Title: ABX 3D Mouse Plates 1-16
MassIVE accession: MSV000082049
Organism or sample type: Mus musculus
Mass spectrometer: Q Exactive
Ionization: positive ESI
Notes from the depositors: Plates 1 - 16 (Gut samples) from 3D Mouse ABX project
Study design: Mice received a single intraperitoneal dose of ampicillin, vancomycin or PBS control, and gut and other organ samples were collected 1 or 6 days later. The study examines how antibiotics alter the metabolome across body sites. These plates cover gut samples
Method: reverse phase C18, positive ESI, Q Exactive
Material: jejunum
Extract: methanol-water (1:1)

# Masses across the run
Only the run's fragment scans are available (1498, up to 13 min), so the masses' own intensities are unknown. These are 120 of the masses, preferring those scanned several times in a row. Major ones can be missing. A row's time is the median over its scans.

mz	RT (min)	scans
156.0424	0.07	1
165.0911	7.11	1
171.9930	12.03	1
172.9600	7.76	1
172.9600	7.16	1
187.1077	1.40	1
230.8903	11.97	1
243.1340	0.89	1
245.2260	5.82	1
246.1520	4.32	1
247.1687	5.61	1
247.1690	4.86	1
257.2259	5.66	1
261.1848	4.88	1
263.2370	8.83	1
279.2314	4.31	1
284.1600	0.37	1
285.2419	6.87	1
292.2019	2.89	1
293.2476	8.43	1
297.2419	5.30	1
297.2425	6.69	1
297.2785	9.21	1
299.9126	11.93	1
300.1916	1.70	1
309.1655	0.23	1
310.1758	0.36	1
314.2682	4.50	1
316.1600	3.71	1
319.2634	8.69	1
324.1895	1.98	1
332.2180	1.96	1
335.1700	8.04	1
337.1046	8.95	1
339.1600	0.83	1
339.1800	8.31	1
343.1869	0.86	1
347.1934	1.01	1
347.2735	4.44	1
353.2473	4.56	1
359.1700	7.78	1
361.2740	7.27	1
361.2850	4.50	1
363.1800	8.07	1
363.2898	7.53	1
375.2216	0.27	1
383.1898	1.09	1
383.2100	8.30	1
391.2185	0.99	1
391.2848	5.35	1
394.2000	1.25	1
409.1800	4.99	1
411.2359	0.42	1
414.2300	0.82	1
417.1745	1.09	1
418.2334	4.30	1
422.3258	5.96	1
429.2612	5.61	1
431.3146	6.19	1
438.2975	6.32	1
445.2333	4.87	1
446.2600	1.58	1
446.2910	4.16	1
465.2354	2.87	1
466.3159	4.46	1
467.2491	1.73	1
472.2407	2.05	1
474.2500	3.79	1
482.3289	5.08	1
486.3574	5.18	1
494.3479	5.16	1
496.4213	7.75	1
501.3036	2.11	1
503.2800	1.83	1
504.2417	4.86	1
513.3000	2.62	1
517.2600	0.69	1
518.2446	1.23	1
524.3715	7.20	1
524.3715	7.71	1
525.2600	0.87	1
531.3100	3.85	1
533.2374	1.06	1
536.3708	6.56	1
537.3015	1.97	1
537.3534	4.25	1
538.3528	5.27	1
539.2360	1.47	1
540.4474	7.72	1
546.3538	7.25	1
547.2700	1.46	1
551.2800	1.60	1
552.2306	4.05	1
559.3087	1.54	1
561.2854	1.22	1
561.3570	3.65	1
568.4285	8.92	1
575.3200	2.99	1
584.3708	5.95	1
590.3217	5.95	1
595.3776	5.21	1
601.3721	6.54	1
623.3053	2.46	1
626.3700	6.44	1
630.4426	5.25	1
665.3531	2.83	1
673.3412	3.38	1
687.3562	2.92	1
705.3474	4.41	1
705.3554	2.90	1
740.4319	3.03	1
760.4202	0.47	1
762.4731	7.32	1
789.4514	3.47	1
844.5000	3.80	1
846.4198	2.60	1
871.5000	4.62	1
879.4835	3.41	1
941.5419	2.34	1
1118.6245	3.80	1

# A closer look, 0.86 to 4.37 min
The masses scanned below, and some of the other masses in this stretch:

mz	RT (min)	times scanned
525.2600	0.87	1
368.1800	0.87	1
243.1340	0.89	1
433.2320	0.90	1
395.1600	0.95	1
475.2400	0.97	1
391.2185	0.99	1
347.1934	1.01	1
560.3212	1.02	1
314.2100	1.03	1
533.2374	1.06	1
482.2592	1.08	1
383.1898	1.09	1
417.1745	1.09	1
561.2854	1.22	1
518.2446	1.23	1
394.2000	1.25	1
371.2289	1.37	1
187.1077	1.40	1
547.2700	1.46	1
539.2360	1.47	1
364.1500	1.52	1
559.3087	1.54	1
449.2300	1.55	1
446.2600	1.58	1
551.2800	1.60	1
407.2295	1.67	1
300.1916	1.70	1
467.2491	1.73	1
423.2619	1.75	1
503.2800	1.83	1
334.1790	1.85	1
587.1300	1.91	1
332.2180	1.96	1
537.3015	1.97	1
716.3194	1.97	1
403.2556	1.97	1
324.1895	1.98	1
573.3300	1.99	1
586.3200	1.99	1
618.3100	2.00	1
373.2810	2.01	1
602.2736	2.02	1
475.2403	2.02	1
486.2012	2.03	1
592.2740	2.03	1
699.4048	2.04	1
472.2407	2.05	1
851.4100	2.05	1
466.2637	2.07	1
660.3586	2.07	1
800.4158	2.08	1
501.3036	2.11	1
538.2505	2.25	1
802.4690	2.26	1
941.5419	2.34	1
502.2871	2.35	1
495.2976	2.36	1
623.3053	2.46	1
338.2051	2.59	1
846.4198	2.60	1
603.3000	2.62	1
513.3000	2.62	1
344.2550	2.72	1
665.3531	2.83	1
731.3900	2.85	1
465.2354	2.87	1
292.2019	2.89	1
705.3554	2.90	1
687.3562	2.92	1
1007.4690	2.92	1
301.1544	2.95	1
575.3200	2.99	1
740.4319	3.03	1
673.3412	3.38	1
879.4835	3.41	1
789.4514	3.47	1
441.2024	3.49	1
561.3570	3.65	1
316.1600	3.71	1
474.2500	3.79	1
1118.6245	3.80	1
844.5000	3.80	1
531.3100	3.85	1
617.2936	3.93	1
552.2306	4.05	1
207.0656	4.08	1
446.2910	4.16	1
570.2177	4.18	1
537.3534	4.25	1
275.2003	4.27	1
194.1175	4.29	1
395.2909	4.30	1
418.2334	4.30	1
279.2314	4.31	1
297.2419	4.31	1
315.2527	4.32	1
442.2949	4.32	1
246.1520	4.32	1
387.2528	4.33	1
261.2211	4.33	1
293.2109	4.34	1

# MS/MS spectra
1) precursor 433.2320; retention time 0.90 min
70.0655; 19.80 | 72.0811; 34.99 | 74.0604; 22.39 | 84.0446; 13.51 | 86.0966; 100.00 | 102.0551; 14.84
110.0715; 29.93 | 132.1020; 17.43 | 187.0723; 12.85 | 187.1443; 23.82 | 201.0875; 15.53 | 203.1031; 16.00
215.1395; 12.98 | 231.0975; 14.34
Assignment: Tentative composition C18H33N4O8+.
Peak formulas, by exact mass: 70.0655 C4H8N+; 72.0811 C4H10N+; 74.0604 C3H8NO+; 84.0446 C4H6NO+; 86.0966 C5H12N+; 102.0551 C4H8NO2+; 110.0715 C5H8N3+; 132.1020 C6H14NO2+; 187.0723 C7H11N2O4+; 187.1443 C9H19N2O2+; 201.0875 C8H13N2O4+; 203.1031 C8H15N2O4+; 215.1395 C10H19N2O3+; 231.0975 C9H15N2O5+

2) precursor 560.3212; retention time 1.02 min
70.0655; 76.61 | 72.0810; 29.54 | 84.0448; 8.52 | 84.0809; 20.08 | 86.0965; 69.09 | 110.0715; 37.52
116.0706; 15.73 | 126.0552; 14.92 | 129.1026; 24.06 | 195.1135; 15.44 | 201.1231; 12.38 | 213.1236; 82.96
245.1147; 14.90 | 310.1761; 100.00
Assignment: C27H42N7O6+; most likely C27H41N7O6 as [M+H]+. No structure assigned.
Peak formulas, by exact mass: 70.0655 C4H8N+; 72.0810 C4H10N+; 84.0448 C4H6NO+; 84.0809 C5H10N+; 86.0965 C5H12N+; 110.0715 C5H8N3+; 116.0706 C5H10NO2+; 126.0552 C6H8NO2+; 195.1135 C10H15N2O2+; 201.1231 C9H17N2O3+; 213.1236 C10H17N2O3+; 245.1147 C11H13N6O+; 310.1761 C15H24N3O4+

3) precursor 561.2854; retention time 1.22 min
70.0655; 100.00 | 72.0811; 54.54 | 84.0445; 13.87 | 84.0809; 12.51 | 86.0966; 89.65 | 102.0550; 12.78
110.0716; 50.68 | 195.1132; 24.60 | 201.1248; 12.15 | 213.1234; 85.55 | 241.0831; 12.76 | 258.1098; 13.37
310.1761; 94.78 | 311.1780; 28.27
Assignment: Low-mass fragments fit 110.0716 C5H8N3+, 102.0550 C4H8NO2+, 86.0966 C5H12N+, 84.0809 C5H10N+, 84.0445 C4H6NO+, 72.0811 C4H10N+, 70.0655 C4H8N+. Possible markers: 110.0716 (histidine immonium), 86.0966 (leucine or isoleucine immonium), 70.0655 (proline immonium).

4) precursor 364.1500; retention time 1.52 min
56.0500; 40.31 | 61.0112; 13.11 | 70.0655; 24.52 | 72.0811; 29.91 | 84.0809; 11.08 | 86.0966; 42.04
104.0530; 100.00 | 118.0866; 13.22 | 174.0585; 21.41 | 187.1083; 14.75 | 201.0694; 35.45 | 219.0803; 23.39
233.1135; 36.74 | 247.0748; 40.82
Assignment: Tentative composition C17H22N3O6+. Another ion of the same compound would help confirm this.
Peak formulas, by exact mass: 56.0500 C3H6N+; 70.0655 C4H8N+; 72.0811 C4H10N+; 84.0809 C5H10N+; 86.0966 C5H12N+; 118.0866 C5H12NO2+; 187.1083 C8H15N2O3+; 201.0694 C16H9+; 219.0803 C16H11O+; 233.1135 C9H17N2O5+; 247.0748 C15H9N3O+•

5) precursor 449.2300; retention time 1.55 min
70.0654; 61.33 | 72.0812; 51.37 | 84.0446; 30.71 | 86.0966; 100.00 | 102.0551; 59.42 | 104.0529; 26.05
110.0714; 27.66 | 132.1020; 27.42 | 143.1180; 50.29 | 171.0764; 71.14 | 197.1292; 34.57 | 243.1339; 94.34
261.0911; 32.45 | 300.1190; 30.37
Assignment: Low-mass fragments fit 171.0764 C7H11N2O3+, 143.1180 C7H15N2O+, 132.1020 C6H14NO2+, 110.0714 C5H8N3+, 102.0551 C4H8NO2+, 86.0966 C5H12N+, 84.0446 C4H6NO+, 72.0812 C4H10N+, 70.0654 C4H8N+. Possible markers: 110.0714 (histidine immonium), 86.0966 (leucine or isoleucine immonium), 84.0446 (glutamate or glutamine fragment).

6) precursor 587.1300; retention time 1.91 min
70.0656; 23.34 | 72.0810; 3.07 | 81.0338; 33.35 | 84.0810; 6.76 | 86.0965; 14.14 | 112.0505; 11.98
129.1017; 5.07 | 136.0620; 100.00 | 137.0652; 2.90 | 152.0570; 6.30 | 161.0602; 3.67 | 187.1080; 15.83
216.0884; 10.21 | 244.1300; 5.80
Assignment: Low-mass fragments fit 136.0620 C5H6N5+, 112.0505 C4H6N3O+, 86.0965 C5H12N+, 84.0810 C5H10N+, 81.0338 C5H5O+, 70.0656 C4H8N+. Possible markers: 136.0620 (protonated adenine), 70.0656 (proline immonium).

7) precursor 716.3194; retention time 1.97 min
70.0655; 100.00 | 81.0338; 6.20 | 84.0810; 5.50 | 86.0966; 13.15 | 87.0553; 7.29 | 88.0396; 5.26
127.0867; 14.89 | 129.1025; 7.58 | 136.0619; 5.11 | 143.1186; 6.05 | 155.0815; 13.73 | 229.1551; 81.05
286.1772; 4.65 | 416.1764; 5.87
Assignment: Tentative formulas, best first: C27H50N5O17+, score 0.26. Low-mass fragments fit 155.0815 C7H11N2O2+, 143.1186 C7H15N2O+, 136.0619 C5H6N5+, 127.0867 C6H11N2O+, 88.0396 C3H6NO2+, 87.0553 C3H7N2O+, 86.0966 C5H12N+, 84.0810 C5H10N+, 81.0338 C5H5O+, 70.0655 C4H8N+. Possible markers: 70.0655 (proline immonium).

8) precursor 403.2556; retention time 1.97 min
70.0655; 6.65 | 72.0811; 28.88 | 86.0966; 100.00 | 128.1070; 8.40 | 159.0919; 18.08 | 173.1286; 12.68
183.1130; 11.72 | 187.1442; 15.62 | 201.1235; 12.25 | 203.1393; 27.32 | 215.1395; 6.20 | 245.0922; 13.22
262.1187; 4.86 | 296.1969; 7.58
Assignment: C18H35N4O6+; most likely C18H34N4O6 as [M+H]+. No structure assigned.
Peak formulas, by exact mass: 70.0655 C4H8N+; 72.0811 C4H10N+; 86.0966 C5H12N+; 128.1070 C7H14NO+; 159.0919 C10H11N2+; 173.1286 C8H17N2O2+; 183.1130 C9H15N2O2+; 187.1442 C9H19N2O2+; 201.1235 C9H17N2O3+; 203.1393 C9H19N2O3+; 215.1395 C10H19N2O3+; 296.1969 C15H26N3O3+

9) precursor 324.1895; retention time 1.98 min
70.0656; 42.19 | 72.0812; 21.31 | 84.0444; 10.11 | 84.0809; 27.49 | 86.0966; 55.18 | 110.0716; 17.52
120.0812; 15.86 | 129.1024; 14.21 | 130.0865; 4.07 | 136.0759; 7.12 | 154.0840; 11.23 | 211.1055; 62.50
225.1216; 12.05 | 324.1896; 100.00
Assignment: C14H27N3NaO4+; most likely C14H27N3O4 as [M+Na]+. No structure assigned.
Peak formulas, by exact mass: 70.0656 C4H8N+; 72.0812 C4H10N+; 84.0444 C4H6NO+; 84.0809 C5H10N+; 86.0966 C5H12N+; 110.0716 C5H8N3+; 120.0812 C8H10N+; 130.0865 C6H12NO2+; 136.0759 C8H10NO+; 154.0840 C6H13NNaO2+; 211.1055 C8H16N2NaO3+; 225.1216 C9H18N2NaO3+; 324.1896 C14H27N3NaO4+ precursor

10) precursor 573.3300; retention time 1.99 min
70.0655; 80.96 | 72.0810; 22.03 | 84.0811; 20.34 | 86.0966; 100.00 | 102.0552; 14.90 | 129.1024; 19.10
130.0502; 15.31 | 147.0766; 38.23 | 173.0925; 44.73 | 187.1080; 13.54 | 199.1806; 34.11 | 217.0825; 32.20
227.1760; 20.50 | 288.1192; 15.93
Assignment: Low-mass fragments fit 173.0925 C7H13N2O3+, 147.0766 C5H11N2O3+, 130.0502 C5H8NO3+, 102.0552 C4H8NO2+, 86.0966 C5H12N+, 84.0811 C5H10N+, 72.0810 C4H10N+, 70.0655 C4H8N+. Possible markers: 86.0966 (leucine or isoleucine immonium), 84.0811 (lysine or pipecolate immonium), 70.0655 (proline immonium).

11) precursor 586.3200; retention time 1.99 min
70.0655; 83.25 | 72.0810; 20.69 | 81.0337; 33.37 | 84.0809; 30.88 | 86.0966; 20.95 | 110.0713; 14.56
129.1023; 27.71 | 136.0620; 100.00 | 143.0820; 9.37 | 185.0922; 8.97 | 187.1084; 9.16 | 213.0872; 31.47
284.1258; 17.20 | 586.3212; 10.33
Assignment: C25H44N7O9+; most likely C25H43N7O9 as [M+H]+. No structure assigned. A better scan would help confirm this.
Peak formulas, by exact mass: 70.0655 C4H8N+; 72.0810 C4H10N+; 81.0337 C5H5O+; 84.0809 C5H10N+; 86.0966 C5H12N+; 110.0713 C5H8N3+; 136.0620 C5H6N5+; 143.0820 C6H11N2O2+; 185.0922 C8H13N2O3+; 187.1084 C8H15N2O3+; 213.0872 C9H13N2O4+; 284.1258 C13H14N7O+; 586.3212 C25H44N7O9+ precursor

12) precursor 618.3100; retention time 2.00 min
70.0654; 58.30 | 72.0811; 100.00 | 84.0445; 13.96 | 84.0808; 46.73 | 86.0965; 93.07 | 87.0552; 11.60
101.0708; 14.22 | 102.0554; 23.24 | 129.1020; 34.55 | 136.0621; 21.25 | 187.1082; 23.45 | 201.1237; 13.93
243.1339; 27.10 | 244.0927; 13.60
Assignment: C25H44N7O11+; most likely C25H43N7O11 as [M+H]+. No structure assigned. A better scan would help confirm this.
Peak formulas, by exact mass: 70.0654 C4H8N+; 72.0811 C4H10N+; 84.0445 C4H6NO+; 84.0808 C5H10N+; 86.0965 C5H12N+; 87.0552 C3H7N2O+; 101.0708 C4H9N2O+; 102.0554 C4H8NO2+; 136.0621 C5H6N5+; 187.1082 C8H15N2O3+; 201.1237 C9H17N2O3+; 243.1339 C11H19N2O4+; 244.0927 C9H14N3O5+

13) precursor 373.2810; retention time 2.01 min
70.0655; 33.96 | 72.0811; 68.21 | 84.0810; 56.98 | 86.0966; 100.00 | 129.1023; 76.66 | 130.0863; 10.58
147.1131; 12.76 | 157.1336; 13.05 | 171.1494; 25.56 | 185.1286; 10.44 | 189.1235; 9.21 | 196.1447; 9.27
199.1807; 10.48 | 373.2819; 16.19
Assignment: Tentatively Lys-Ile-Leu, CCC(C)C(NC(=O)C(N)CCCCN)C(=O)NC(CC(C)C)C(=O)O or a related isomer (C18H36N4O4, [M+H]+).
Peak formulas, by exact mass: 70.0655 C4H8N+; 72.0811 C4H10N+; 84.0810 C5H10N+; 86.0966 C5H12N+; 130.0863 C6H12NO2+; 147.1131 C6H15N2O2+; 157.1336 C8H17N2O+; 171.1494 C9H19N2O+; 185.1286 C9H17N2O2+; 189.1235 C8H17N2O3+; 196.1447 C10H18N3O+; 199.1807 C11H23N2O+; 373.2819 C18H37N4O4+ precursor

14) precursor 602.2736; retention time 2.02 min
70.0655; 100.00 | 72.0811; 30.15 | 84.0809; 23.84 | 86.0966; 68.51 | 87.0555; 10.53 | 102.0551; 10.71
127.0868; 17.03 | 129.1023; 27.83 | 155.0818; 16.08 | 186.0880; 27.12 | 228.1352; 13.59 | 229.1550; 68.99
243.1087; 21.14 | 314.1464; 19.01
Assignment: Low-mass fragments fit 155.0818 C7H11N2O2+, 127.0868 C6H11N2O+, 102.0551 C4H8NO2+, 87.0555 C3H7N2O+, 86.0966 C5H12N+, 84.0809 C5H10N+, 72.0811 C4H10N+, 70.0655 C4H8N+. Possible markers: 86.0966 (leucine or isoleucine immonium), 84.0809 (lysine or pipecolate immonium), 70.0655 (proline immonium).

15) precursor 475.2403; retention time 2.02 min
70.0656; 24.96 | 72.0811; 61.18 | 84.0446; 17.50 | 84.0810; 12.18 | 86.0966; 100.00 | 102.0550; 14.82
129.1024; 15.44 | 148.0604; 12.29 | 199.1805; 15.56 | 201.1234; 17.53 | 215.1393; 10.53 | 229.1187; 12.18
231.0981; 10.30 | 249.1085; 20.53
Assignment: C20H35N4O9+; most likely C20H34N4O9 as [M+H]+. No structure assigned. Likely class: Polypeptides.
Peak formulas, by exact mass: 70.0656 C4H8N+; 72.0811 C4H10N+; 84.0446 C4H6NO+; 84.0810 C5H10N+; 86.0966 C5H12N+; 102.0550 C4H8NO2+; 148.0604 C5H10NO4+; 199.1805 C11H23N2O+; 201.1234 C9H17N2O3+; 215.1393 C10H19N2O3+; 229.1187 C10H17N2O4+; 231.0981 C9H15N2O5+; 249.1085 C9H17N2O6+

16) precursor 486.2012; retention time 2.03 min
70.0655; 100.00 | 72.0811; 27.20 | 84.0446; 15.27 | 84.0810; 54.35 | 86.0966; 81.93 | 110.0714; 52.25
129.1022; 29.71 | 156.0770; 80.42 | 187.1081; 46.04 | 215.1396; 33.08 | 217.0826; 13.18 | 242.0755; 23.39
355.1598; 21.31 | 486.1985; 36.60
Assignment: Tentative composition C18H33N5NaO7S+. Another ion of the same compound would help confirm this.
Peak formulas, by exact mass: 70.0655 C4H8N+; 72.0811 C4H10N+; 84.0446 C4H6NO+; 84.0810 C5H10N+; 86.0966 C5H12N+; 110.0714 C5H8N3+; 156.0770 C6H10N3O2+; 187.1081 C8H15N2O3+; 215.1396 C10H19N2O3+; 217.0826 C8H13N2O5+; 355.1598 C13H24N4NaO6+; 486.1985 C18H33N5NaO7S+ precursor

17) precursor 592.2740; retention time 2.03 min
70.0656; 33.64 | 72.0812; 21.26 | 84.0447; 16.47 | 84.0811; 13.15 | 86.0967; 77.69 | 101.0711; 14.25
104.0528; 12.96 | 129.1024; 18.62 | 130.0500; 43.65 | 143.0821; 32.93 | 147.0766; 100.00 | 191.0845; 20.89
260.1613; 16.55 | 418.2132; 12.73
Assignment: Tentative composition C26H38N7O9+. Another ion of the same compound would help confirm this.
Peak formulas, by exact mass: 70.0656 C4H8N+; 72.0812 C4H10N+; 84.0447 C4H6NO+; 84.0811 C5H10N+; 86.0967 C5H12N+; 101.0711 C4H9N2O+; 130.0500 C5H8NO3+; 143.0821 C6H11N2O2+; 147.0766 C5H11N2O3+

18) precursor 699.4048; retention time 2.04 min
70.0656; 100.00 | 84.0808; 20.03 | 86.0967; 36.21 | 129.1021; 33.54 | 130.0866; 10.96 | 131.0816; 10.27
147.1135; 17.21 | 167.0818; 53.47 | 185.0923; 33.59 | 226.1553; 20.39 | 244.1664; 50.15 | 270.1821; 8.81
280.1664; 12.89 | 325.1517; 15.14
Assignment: Tentative composition C31H55N8O10+.
Peak formulas, by exact mass: 70.0656 C4H8N+; 84.0808 C5H10N+; 86.0967 C5H12N+; 130.0866 C6H12NO2+; 131.0816 C5H11N2O2+; 147.1135 C6H15N2O2+; 167.0818 C8H11N2O2+; 185.0923 C8H13N2O3+; 226.1553 C11H20N3O2+; 244.1664 C11H22N3O3+; 270.1821 C13H24N3O3+; 280.1664 C14H22N3O3+

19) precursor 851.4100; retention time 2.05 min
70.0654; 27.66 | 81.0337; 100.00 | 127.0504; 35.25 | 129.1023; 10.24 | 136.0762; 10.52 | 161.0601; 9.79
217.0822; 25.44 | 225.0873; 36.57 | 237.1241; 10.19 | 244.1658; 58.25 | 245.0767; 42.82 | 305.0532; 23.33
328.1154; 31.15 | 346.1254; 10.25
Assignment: Tentative composition C36H60N8NaO14+. Another ion of the same compound would help confirm this.
Peak formulas, by exact mass: 70.0654 C4H8N+; 81.0337 C5H5O+; 127.0504 C5H7N2O2+; 136.0762 C8H10NO+; 161.0601 C10H9O2+; 217.0822 C8H13N2O5+; 225.0873 C10H13N2O4+; 237.1241 C12H17N2O3+; 244.1658 C11H22N3O3+

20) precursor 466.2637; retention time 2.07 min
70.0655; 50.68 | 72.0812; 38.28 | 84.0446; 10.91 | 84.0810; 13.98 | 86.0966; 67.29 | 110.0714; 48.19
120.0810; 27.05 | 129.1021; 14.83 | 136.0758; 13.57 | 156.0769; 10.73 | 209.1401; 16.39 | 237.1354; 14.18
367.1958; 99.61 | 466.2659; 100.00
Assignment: C20H37N5NaO6+; most likely C20H37N5O6 as [M+Na]+. No structure assigned.
Peak formulas, by exact mass: 70.0655 C4H8N+; 72.0812 C4H10N+; 84.0446 C4H6NO+; 84.0810 C5H10N+; 86.0966 C5H12N+; 110.0714 C5H8N3+; 120.0810 C8H10N+; 136.0758 C8H10NO+; 156.0769 C6H10N3O2+; 209.1401 C10H17N4O+; 237.1354 C11H17N4O2+; 367.1958 C15H28N4NaO5+; 466.2659 C20H37N5NaO6+ precursor

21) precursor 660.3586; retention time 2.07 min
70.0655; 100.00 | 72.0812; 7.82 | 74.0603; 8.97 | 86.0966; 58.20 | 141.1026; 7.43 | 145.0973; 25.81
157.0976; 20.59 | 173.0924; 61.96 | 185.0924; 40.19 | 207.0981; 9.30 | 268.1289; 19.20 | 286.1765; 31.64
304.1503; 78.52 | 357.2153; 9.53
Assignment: Tentative composition C28H50N7O11+.
Peak formulas, by exact mass: 70.0655 C4H8N+; 72.0812 C4H10N+; 74.0603 C3H8NO+; 86.0966 C5H12N+; 141.1026 C7H13N2O+; 145.0973 C6H13N2O2+; 157.0976 C7H13N2O2+; 173.0924 C7H13N2O3+; 185.0924 C8H13N2O3+; 268.1289 C12H18N3O4+; 286.1765 C13H24N3O4+; 304.1503 C12H22N3O6+

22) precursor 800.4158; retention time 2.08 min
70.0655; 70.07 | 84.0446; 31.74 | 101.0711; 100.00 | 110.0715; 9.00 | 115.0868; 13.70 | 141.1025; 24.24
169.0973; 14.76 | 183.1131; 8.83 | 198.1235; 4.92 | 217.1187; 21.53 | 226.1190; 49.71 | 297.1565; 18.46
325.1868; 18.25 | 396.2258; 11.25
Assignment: Tentative composition C34H58N9O13+.
Peak formulas, by exact mass: 70.0655 C4H8N+; 84.0446 C4H6NO+; 101.0711 C4H9N2O+; 110.0715 C5H8N3+; 115.0868 C5H11N2O+; 141.1025 C7H13N2O+; 169.0973 C8H13N2O2+; 183.1131 C9H15N2O2+; 198.1235 C9H16N3O2+; 217.1187 C9H17N2O4+; 226.1190 C10H16N3O3+

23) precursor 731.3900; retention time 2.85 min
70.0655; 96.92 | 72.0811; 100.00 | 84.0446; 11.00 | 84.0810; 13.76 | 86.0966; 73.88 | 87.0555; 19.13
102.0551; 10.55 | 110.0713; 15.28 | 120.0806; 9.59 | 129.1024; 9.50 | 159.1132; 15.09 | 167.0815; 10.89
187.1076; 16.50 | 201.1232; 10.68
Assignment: Low-mass fragments fit 167.0815 C8H11N2O2+, 159.1132 C7H15N2O2+, 120.0806 C8H10N+, 110.0713 C5H8N3+, 102.0551 C4H8NO2+, 87.0555 C3H7N2O+, 86.0966 C5H12N+, 84.0810 C5H10N+, 84.0446 C4H6NO+, 72.0811 C4H10N+, 70.0655 C4H8N+. Possible markers: 110.0713 (histidine immonium), 86.0966 (leucine or isoleucine immonium), 70.0655 (proline immonium).

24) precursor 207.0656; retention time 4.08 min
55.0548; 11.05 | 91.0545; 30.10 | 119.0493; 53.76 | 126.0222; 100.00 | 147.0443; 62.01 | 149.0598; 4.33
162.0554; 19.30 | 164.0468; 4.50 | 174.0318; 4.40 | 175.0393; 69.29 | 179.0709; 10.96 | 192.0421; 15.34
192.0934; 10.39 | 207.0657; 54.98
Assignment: [M+H-H2O]+ of C11H12O5, probably Sinapic acid, COc1cc(C=CC(=O)O)cc(OC)c1O.
Peak formulas, by exact mass: 55.0548 C4H7+; 91.0545 C7H7+ benzyl/tropylium; 119.0493 C8H7O+; 147.0443 C9H7O2+ coumaroyl acylium; 149.0598 C9H9O2+; 175.0393 C10H7O3+; 179.0709 C10H11O3+; 192.0421 C10H8O4+•; 207.0657 C11H11O4+ precursor
Possible structures for C11H12O5 [M+H-H2O]+ (probability): Sinapic acid, COc1cc(C=CC(=O)O)cc(OC)c1O: 84%; something else: 16%

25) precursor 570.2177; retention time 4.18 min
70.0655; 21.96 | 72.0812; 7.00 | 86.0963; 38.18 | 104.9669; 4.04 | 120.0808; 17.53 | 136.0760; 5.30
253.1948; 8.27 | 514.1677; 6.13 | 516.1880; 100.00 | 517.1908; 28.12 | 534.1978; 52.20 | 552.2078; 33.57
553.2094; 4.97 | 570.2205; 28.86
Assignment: Formula only (level 4): ion C26H36NO13+; adduct uncertain.
Peak formulas, by exact mass: 70.0655 C4H8N+; 72.0812 C4H10N+; 86.0963 C5H12N+; 120.0808 C8H10N+; 136.0760 C8H10NO+; 253.1948 C19H25+; 516.1880 C26H30NO10+; 534.1978 C26H32NO11+; 552.2078 C26H34NO12+; 570.2205 C26H36NO13+ precursor

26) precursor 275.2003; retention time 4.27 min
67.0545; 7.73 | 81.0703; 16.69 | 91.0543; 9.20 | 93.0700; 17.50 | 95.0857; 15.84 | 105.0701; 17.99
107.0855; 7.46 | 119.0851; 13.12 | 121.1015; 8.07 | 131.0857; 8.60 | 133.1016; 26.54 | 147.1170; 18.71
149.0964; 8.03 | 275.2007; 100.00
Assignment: The ion is C18H27O2+. Likely class: Fatty Acyls.
Peak formulas, by exact mass: 67.0545 C5H7+; 81.0703 C6H9+; 91.0543 C7H7+; 93.0700 C7H9+; 95.0857 C7H11+; 105.0701 C8H9+; 107.0855 C8H11+; 119.0851 C9H11+; 121.1015 C9H13+; 131.0857 C10H11+; 133.1016 C10H13+; 147.1170 C11H15+; 149.0964 C10H13O+; 275.2007 C18H27O2+ precursor

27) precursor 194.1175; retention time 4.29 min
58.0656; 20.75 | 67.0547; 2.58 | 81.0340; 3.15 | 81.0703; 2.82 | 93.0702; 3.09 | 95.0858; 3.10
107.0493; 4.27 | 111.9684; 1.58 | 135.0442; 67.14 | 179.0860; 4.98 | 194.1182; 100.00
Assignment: The ion is C11H16NO2+.
Peak formulas, by exact mass: 58.0656 C3H8N+; 81.0340 C5H5O+; 81.0703 C6H9+; 93.0702 C7H9+; 95.0858 C7H11+; 107.0493 C7H7O+; 135.0442 C8H7O2+; 194.1182 C11H16NO2+ precursor

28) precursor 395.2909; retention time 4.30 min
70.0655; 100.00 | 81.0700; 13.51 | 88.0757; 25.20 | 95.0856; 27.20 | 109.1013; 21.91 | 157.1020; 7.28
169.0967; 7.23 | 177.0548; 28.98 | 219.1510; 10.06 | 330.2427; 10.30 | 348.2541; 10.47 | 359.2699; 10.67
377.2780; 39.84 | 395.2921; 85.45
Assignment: The ion is C22H39N2O4+.
Peak formulas, by exact mass: 70.0655 C4H8N+; 81.0700 C6H9+; 88.0757 C4H10NO+; 95.0856 C7H11+; 109.1013 C8H13+; 157.1020 C12H13+; 169.0967 C8H13N2O2+; 177.0548 C10H9O3+; 330.2427 C21H32NO2+; 348.2541 C21H34NO3+; 359.2699 C22H35N2O2+; 395.2921 C22H39N2O4+ precursor

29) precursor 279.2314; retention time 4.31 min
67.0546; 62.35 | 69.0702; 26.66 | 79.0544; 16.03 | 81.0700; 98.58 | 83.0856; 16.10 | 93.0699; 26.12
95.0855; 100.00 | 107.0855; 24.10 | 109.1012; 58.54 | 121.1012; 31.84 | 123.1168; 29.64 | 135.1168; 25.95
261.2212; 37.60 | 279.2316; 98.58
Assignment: The ion is C18H31O2+.
Peak formulas, by exact mass: 67.0546 C5H7+; 69.0702 C5H9+; 79.0544 C6H7+; 81.0700 C6H9+; 83.0856 C6H11+; 93.0699 C7H9+; 95.0855 C7H11+; 107.0855 C8H11+; 109.1012 C8H13+; 121.1012 C9H13+; 123.1168 C9H15+; 135.1168 C10H15+; 261.2212 C18H29O+; 279.2316 C18H31O2+ precursor

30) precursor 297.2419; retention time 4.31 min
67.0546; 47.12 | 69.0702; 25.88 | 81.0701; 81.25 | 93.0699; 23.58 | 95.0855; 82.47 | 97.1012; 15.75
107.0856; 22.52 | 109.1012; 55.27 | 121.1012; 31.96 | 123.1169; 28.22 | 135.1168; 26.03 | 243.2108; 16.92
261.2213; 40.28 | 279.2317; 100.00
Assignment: The ion is C18H33O3+.
Peak formulas, by exact mass: 67.0546 C5H7+; 69.0702 C5H9+; 81.0701 C6H9+; 93.0699 C7H9+; 95.0855 C7H11+; 97.1012 C7H13+; 107.0856 C8H11+; 109.1012 C8H13+; 121.1012 C9H13+; 123.1169 C9H15+; 135.1168 C10H15+; 243.2108 C18H27+; 261.2213 C18H29O+; 279.2317 C18H31O2+

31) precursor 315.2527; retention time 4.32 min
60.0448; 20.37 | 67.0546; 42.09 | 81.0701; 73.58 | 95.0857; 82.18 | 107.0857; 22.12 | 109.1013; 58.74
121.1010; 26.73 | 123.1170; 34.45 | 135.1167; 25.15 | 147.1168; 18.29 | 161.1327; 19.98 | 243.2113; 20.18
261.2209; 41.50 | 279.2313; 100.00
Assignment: The ion is C18H35O4+.
Peak formulas, by exact mass: 67.0546 C5H7+; 81.0701 C6H9+; 95.0857 C7H11+; 107.0857 C8H11+; 109.1013 C8H13+; 121.1010 C9H13+; 123.1170 C9H15+; 135.1167 C10H15+; 147.1168 C11H15+; 161.1327 C12H17+; 243.2113 C18H27+; 261.2209 C18H29O+; 279.2313 C18H31O2+

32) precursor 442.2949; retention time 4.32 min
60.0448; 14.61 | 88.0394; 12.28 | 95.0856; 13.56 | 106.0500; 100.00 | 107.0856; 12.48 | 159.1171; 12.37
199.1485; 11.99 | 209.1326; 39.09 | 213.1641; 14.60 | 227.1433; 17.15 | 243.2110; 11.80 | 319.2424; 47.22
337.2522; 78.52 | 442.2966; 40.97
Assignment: Level 3: related to the [M+H-2H2O]+ ion of Ser-DCA, CC(CCC(=O)NC(CO)C(=O)O)C1CCC2C3CCC4CC(O)CCC4(C)C3CC(O)C12C, with -H2 (-2.0157 Da). That gives C27H40NO4+. The link is tentative.
Peak formulas, by exact mass: 88.0394 C3H6NO2+; 95.0856 C7H11+; 106.0500 C3H8NO3+; 107.0856 C8H11+; 159.1171 C12H15+; 199.1485 C15H19+; 209.1326 C16H17+; 213.1641 C16H21+; 227.1433 C16H19O+; 319.2424 C24H31+; 337.2522 C24H33O+; 442.2966 C27H40NO4+ precursor

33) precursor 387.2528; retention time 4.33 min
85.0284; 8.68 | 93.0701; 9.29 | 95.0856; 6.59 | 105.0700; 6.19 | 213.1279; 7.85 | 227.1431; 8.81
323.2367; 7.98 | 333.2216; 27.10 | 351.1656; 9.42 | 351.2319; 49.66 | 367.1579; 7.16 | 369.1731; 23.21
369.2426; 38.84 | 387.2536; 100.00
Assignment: The ion is C24H35O4+. Likely class: Steroids and steroid derivatives.
Peak formulas, by exact mass: 85.0284 C4H5O2+; 93.0701 C7H9+; 95.0856 C7H11+; 105.0700 C8H9+; 213.1279 C15H17O+; 227.1431 C16H19O+; 323.2367 C23H31O+; 333.2216 C24H29O+; 351.2319 C24H31O2+; 369.2426 C24H33O3+; 387.2536 C24H35O4+ precursor

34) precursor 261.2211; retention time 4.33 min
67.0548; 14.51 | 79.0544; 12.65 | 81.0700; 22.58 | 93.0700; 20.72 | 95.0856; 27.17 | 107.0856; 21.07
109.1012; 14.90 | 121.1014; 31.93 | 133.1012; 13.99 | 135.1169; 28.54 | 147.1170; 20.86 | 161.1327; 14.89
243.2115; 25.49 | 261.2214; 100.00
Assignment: The ion is C18H29O+.
Peak formulas, by exact mass: 67.0548 C5H7+; 79.0544 C6H7+; 81.0700 C6H9+; 93.0700 C7H9+; 95.0856 C7H11+; 107.0856 C8H11+; 109.1012 C8H13+; 121.1014 C9H13+; 133.1012 C10H13+; 135.1169 C10H15+; 147.1170 C11H15+; 161.1327 C12H17+; 243.2115 C18H27+; 261.2214 C18H29O+ precursor

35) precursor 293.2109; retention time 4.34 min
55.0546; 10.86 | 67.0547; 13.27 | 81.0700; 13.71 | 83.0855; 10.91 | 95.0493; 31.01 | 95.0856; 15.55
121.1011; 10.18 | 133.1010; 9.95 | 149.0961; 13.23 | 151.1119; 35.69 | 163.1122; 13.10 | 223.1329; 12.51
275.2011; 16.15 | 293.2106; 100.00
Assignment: The ion is C18H29O3+.
Peak formulas, by exact mass: 55.0546 C4H7+; 67.0547 C5H7+; 81.0700 C6H9+; 83.0855 C6H11+; 95.0493 C6H7O+; 95.0856 C7H11+; 121.1011 C9H13+; 133.1010 C10H13+; 149.0961 C10H13O+; 151.1119 C10H15O+; 163.1122 C11H15O+; 223.1329 C13H19O3+; 275.2011 C18H27O2+; 293.2106 C18H29O3+ precursor

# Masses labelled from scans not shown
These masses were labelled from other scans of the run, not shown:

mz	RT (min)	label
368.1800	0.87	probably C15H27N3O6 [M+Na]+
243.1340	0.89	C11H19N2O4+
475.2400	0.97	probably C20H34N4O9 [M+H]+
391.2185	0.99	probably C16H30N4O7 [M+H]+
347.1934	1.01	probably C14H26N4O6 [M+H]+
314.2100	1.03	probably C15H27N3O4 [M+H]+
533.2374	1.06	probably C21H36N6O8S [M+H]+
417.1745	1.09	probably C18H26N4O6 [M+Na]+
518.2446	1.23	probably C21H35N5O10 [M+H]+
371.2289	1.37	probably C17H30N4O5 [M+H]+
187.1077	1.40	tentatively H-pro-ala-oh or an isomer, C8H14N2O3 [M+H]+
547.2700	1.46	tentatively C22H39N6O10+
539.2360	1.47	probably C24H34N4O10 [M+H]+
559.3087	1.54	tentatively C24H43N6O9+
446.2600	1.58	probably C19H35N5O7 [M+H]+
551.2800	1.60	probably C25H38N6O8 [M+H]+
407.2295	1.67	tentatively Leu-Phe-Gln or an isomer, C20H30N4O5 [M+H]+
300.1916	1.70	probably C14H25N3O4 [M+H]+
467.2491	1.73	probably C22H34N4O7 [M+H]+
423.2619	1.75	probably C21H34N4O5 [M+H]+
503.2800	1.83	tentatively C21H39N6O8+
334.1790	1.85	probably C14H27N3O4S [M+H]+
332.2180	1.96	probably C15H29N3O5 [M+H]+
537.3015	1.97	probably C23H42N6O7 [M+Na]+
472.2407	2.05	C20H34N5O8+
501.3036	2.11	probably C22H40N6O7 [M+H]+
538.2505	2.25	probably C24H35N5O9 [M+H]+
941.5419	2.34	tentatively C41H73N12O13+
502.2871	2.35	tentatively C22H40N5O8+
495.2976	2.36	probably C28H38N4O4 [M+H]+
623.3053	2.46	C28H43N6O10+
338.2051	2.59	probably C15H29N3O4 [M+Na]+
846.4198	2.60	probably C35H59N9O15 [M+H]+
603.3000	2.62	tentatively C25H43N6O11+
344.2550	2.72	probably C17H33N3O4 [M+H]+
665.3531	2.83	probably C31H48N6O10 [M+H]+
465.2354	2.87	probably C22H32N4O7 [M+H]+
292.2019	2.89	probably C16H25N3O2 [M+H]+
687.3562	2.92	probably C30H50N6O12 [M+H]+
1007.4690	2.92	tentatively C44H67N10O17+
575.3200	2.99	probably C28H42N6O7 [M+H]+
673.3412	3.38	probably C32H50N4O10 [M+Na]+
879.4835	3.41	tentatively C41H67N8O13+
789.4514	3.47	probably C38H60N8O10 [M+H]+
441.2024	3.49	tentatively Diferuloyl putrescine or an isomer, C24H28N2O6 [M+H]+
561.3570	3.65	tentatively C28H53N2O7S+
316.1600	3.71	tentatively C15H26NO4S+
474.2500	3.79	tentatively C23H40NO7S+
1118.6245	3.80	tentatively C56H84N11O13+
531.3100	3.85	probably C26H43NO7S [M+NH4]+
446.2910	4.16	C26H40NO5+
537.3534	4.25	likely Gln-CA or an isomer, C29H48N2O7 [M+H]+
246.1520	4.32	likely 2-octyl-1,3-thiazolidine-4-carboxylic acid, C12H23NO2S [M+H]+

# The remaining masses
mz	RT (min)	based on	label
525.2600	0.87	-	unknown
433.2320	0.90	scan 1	tentatively C18H33N4O8+
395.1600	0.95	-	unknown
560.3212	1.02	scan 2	probably C27H41N7O6 [M+H]+
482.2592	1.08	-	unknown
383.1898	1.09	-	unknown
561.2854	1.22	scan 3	unknown
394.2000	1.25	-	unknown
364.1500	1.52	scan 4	tentatively C17H22N3O6+
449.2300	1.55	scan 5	unknown
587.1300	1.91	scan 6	unknown
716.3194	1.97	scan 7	unknown
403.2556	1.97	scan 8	probably C18H34N4O6 [M+H]+
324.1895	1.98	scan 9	probably C14H27N3O4 [M+Na]+
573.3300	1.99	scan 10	unknown
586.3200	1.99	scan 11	probably C25H43N7O9 [M+H]+
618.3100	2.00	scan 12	probably C25H43N7O11 [M+H]+
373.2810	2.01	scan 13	tentatively Lys-Ile-Leu or an isomer, C18H36N4O4 [M+H]+
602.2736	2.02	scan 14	unknown
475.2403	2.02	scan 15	probably C20H34N4O9 [M+H]+
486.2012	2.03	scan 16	tentatively C18H33N5NaO7S+
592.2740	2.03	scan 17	tentatively C26H38N7O9+
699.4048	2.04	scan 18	tentatively C31H55N8O10+
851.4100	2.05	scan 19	tentatively C36H60N8NaO14+
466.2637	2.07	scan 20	probably C20H37N5O6 [M+Na]+
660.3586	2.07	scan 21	tentatively C28H50N7O11+
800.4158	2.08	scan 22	tentatively C34H58N9O13+
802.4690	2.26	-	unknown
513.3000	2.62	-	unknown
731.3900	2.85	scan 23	unknown
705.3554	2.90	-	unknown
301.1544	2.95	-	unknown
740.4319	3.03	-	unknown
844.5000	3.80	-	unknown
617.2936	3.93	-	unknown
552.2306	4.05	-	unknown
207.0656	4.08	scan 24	likely Sinapic acid, C11H12O5 [M+H-H2O]+
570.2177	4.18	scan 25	C26H36NO13+
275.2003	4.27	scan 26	C18H27O2+
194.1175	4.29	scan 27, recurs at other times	C11H16NO2+ (perhaps background, or a peak's tail)
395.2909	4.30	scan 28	C22H39N2O4+
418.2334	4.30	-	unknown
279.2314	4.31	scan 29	C18H31O2+
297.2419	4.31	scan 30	C18H33O3+
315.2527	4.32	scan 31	C18H35O4+
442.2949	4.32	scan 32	C27H40NO4+
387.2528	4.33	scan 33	C24H35O4+
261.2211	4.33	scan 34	C18H29O+
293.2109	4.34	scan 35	C18H29O3+